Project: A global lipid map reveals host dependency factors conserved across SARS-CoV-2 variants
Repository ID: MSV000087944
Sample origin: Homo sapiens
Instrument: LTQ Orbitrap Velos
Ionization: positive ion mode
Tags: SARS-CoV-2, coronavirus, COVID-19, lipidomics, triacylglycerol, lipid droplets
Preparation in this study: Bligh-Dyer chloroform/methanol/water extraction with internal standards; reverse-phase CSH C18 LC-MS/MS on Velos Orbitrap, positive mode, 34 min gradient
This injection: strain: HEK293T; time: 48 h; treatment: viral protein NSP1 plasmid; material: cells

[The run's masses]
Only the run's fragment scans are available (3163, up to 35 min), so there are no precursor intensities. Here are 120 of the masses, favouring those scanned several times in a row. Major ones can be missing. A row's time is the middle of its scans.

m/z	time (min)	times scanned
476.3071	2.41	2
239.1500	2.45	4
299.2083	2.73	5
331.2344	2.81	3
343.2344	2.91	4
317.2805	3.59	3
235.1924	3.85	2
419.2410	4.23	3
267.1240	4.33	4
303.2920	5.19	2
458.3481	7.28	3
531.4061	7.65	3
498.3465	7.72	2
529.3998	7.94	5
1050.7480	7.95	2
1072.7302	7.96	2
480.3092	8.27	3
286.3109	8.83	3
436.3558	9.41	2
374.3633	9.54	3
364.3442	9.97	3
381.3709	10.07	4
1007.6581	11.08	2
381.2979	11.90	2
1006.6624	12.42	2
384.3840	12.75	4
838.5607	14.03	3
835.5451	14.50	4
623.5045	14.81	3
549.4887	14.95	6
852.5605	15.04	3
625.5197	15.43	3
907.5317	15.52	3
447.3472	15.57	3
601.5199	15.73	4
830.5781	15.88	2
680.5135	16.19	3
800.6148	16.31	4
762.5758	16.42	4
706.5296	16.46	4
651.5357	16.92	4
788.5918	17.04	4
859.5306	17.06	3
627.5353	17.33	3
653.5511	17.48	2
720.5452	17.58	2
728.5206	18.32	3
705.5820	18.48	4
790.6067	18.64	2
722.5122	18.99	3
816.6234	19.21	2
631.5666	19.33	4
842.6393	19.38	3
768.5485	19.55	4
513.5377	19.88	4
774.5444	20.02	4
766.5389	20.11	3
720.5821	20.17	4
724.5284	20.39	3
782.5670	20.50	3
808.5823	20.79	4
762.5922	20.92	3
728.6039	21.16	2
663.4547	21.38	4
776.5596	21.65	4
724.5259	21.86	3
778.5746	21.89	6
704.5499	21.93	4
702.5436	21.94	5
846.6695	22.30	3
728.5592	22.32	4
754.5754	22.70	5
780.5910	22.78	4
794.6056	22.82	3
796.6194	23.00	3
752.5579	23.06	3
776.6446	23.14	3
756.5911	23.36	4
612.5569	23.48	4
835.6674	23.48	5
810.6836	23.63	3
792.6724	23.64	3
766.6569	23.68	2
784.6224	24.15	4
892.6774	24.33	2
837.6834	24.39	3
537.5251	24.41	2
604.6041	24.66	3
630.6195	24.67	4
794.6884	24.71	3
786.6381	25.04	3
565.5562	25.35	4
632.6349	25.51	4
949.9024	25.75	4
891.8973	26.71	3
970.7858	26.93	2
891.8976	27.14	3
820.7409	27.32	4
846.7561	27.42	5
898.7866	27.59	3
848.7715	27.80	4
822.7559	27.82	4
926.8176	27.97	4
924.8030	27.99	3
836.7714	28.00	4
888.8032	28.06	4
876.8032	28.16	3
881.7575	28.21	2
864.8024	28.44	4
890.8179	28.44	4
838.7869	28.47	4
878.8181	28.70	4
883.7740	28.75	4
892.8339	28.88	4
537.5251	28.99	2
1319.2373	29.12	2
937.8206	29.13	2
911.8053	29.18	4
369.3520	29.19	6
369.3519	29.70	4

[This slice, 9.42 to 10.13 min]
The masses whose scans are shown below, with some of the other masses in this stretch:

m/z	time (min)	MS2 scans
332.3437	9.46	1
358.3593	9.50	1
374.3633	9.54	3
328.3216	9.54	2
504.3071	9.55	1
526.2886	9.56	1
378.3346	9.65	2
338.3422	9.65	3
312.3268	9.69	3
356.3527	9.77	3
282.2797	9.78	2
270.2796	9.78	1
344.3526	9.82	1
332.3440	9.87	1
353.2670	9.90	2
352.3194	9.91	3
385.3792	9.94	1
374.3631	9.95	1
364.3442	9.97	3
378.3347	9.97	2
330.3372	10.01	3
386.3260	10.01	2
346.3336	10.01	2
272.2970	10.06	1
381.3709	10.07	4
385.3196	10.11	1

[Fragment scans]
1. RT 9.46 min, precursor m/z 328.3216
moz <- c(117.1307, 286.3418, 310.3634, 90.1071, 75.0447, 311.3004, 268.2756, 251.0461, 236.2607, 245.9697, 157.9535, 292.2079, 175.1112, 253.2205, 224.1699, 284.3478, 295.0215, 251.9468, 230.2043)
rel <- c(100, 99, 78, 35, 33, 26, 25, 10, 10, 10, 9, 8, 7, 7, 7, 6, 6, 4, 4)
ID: Ion formula probably C20H42NO2+. Much of the strong signal is not assigned to this ion.

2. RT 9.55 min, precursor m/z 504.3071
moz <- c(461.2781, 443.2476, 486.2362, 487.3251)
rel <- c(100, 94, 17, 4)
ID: Ion formula probably C23H48NNaO7P+. A better scan would help confirm this. Much of the strong signal is not assigned to this ion.

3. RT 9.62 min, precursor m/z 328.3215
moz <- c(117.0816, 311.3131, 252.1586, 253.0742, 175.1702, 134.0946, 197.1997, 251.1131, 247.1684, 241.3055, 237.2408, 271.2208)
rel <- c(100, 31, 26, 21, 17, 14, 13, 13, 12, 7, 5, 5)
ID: Ion formula probably C20H42NO2+. Much of the strong signal is not assigned to this ion.

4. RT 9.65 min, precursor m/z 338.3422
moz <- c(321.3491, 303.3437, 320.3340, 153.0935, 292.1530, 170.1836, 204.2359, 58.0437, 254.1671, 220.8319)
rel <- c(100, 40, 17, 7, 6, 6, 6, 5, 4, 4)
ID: Ion formula probably C22H44NO+. A better scan would help confirm this. Much of the strong signal is not assigned to this ion.

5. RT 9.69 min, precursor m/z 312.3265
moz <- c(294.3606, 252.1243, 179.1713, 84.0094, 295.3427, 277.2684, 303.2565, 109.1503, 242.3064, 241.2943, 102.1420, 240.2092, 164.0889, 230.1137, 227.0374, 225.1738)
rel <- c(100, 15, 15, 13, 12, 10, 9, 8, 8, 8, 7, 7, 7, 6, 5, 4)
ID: Ion formula probably C20H42NO+. A better scan would help confirm this. Much of the strong signal is not assigned to this ion.

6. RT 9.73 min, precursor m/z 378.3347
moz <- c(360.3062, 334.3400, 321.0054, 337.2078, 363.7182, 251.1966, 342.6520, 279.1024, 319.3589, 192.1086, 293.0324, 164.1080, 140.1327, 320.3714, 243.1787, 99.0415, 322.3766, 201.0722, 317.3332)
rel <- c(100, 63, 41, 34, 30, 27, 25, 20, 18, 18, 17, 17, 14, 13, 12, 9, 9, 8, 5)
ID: Composition C22H45NNaO2+; not identified further. Another ion of the same compound would help confirm this. Much of the strong signal is not assigned to this ion.

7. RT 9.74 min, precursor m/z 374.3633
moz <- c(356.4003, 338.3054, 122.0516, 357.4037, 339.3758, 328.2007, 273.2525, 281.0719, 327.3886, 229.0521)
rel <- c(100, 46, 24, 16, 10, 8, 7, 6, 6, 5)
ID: Ion formula probably C22H48NO3+. Another ion of the same compound would help confirm this. Much of the strong signal is not assigned to this ion.

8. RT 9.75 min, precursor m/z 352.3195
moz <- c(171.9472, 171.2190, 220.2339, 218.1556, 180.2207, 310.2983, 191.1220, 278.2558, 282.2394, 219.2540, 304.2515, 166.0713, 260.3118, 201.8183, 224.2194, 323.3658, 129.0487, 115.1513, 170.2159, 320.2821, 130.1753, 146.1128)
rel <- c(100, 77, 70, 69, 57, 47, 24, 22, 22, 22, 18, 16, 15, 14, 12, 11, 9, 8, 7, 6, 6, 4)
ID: Composition C20H43NNaO2+; not identified further. Another ion of the same compound would help confirm this. Much of the strong signal is not assigned to this ion.

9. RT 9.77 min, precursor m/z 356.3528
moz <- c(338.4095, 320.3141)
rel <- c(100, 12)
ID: Composition C22H46NO2+; not identified further. Much of the strong signal is not assigned to this ion.

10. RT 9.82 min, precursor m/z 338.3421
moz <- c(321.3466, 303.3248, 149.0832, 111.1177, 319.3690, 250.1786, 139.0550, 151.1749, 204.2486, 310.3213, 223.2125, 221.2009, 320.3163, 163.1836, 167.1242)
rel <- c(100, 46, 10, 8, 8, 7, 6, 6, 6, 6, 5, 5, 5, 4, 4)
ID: Ion formula probably C22H44NO+. A better scan would help confirm this. Much of the strong signal is not assigned to this ion.

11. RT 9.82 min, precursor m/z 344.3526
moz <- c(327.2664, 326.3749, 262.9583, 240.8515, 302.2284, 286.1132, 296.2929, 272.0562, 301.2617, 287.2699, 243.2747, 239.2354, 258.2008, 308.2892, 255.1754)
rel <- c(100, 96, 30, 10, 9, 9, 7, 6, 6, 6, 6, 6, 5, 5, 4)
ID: Ion formula probably C21H46NO2+. Much of the strong signal is not assigned to this ion.

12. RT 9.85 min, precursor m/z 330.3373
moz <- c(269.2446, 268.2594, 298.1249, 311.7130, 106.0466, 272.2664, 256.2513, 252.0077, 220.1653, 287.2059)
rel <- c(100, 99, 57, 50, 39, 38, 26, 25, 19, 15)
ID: Ion formula probably C20H44NO2+. Much of the strong signal is not assigned to this ion.

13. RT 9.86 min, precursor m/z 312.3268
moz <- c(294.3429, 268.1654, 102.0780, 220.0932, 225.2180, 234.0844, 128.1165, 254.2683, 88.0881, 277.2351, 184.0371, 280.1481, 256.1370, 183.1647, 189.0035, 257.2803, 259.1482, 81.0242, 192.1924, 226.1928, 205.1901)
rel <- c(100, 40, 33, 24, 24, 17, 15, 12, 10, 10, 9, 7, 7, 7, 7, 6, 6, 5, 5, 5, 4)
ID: Ion formula probably C20H42NO+. A better scan would help confirm this. Much of the strong signal is not assigned to this ion.

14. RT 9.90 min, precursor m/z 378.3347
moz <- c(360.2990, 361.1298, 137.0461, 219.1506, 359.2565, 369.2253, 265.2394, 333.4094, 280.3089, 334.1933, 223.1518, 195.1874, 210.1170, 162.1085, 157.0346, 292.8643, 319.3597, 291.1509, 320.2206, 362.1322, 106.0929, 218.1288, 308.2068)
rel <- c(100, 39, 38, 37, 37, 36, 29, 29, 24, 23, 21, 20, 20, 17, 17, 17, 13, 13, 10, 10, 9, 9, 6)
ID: Composition C22H45NNaO2+; not identified further. Another ion of the same compound would help confirm this. Much of the strong signal is not assigned to this ion.

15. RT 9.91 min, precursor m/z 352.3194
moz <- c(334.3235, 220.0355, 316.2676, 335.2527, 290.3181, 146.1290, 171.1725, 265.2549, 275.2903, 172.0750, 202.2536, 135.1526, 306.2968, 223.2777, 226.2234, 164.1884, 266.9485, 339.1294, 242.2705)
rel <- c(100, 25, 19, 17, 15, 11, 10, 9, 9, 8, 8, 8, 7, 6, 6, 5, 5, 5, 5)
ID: Ion formula probably C20H43NNaO2+. Another ion of the same compound would help confirm this. Much of the strong signal is not assigned to this ion.

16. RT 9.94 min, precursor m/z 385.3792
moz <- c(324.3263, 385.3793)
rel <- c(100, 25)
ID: Composition C23H49N2O2+; not identified further. (p = 0.95).
Peak assignments:
324.3263 = C21H42NO+
385.3793 = precursor
Chance of each structure for C23H48N2O2 [M+H]+:
N,N-dimethyl-3-(octadecanoylamino)propan-1-amine oxide, CCCCCCCCCCCCCCCCCC(=O)NCCC[N+](C)(C)[O-] 0.35
N-[2-(2-hydroxyethylamino)ethyl]nonadecanamide, CCCCCCCCCCCCCCCCCCC(=O)NCCNCCO 0.08
something else 0.57

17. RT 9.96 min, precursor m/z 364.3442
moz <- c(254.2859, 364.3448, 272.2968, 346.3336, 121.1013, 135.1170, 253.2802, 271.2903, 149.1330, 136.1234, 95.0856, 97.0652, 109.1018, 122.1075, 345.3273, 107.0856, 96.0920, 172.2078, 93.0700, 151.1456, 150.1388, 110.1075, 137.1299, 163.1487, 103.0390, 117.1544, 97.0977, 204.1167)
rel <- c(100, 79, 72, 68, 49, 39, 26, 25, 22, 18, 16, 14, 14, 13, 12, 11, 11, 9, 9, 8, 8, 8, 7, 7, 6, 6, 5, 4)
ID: Precursor loses H2O to 346.3336. Small ions: 163.1487 C12H19+, 149.1330 C11H17+, 135.1170 C10H15+, 121.1013 C9H13+, 109.1018 C8H13+, 107.0856 C8H11+, 103.0390 C4H7O3+, 97.0652 C6H9O+, 95.0856 C7H11+, 93.0700 C7H9+.

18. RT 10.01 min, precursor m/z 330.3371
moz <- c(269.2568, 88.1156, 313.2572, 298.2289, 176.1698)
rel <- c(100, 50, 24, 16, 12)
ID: Composition C20H44NO2+; not identified further. Much of the strong signal is not assigned to this ion.

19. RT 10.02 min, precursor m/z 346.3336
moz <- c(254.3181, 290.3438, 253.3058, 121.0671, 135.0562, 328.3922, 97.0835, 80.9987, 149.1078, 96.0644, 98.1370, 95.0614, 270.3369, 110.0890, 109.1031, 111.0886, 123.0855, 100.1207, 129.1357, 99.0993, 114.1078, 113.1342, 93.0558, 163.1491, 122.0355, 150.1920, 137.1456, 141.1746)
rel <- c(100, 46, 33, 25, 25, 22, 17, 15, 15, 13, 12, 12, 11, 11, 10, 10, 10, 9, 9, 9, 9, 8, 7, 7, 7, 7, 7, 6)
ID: Small ions: 122.0355 C5H4N3O+.

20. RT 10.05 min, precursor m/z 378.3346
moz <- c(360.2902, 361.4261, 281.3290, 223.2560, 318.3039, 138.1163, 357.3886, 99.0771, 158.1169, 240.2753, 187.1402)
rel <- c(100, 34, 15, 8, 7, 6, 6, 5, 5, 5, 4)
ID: Composition C22H45NNaO2+; not identified further. Another ion of the same compound would help confirm this. Much of the strong signal is not assigned to this ion.

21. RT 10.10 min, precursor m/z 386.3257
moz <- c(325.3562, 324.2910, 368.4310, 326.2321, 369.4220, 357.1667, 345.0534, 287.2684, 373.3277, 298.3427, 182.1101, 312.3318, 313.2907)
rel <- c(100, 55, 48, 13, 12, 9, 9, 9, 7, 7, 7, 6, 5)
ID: Ion formula probably C22H44NO4+. A better scan would help confirm this. Much of the strong signal is not assigned to this ion.

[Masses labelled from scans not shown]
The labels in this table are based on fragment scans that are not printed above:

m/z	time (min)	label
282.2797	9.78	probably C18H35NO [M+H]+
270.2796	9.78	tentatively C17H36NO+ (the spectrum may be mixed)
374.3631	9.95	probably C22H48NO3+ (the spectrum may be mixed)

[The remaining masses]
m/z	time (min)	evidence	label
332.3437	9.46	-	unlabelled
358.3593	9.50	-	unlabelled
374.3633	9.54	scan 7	tentatively C22H48NO3+ (the spectrum may be mixed)
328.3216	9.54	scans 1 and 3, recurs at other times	tentatively C20H42NO2+ (the spectrum may be mixed) (perhaps background, or a peak's tail)
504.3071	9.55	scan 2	tentatively C23H48NNaO7P+ (the spectrum may be mixed)
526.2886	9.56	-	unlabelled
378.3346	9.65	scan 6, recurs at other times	probably C22H45NNaO2+ (the spectrum may be mixed) (perhaps background, or a peak's tail)
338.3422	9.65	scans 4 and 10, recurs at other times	tentatively C22H44NO+ (the spectrum may be mixed) (perhaps background, or a peak's tail)
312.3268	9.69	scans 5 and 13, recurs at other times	tentatively C20H42NO+ (the spectrum may be mixed) (perhaps background, or a peak's tail)
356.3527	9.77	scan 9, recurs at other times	probably C22H46NO2+ (the spectrum may be mixed) (perhaps background, or a peak's tail)
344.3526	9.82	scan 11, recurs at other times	tentatively C21H46NO2+ (the spectrum may be mixed) (perhaps background, or a peak's tail)
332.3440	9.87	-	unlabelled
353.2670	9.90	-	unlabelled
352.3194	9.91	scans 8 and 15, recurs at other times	probably C20H43NNaO2+ (the spectrum may be mixed) (perhaps background, or a peak's tail)
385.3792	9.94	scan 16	C23H49N2O2+
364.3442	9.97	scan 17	unlabelled
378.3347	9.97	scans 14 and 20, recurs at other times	probably C22H45NNaO2+ (the spectrum may be mixed) (perhaps background, or a peak's tail)
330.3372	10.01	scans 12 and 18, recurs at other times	tentatively C20H44NO2+ (the spectrum may be mixed) (perhaps background, or a peak's tail)
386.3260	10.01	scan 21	tentatively C22H44NO4+ (the spectrum may be mixed)
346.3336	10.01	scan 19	unlabelled
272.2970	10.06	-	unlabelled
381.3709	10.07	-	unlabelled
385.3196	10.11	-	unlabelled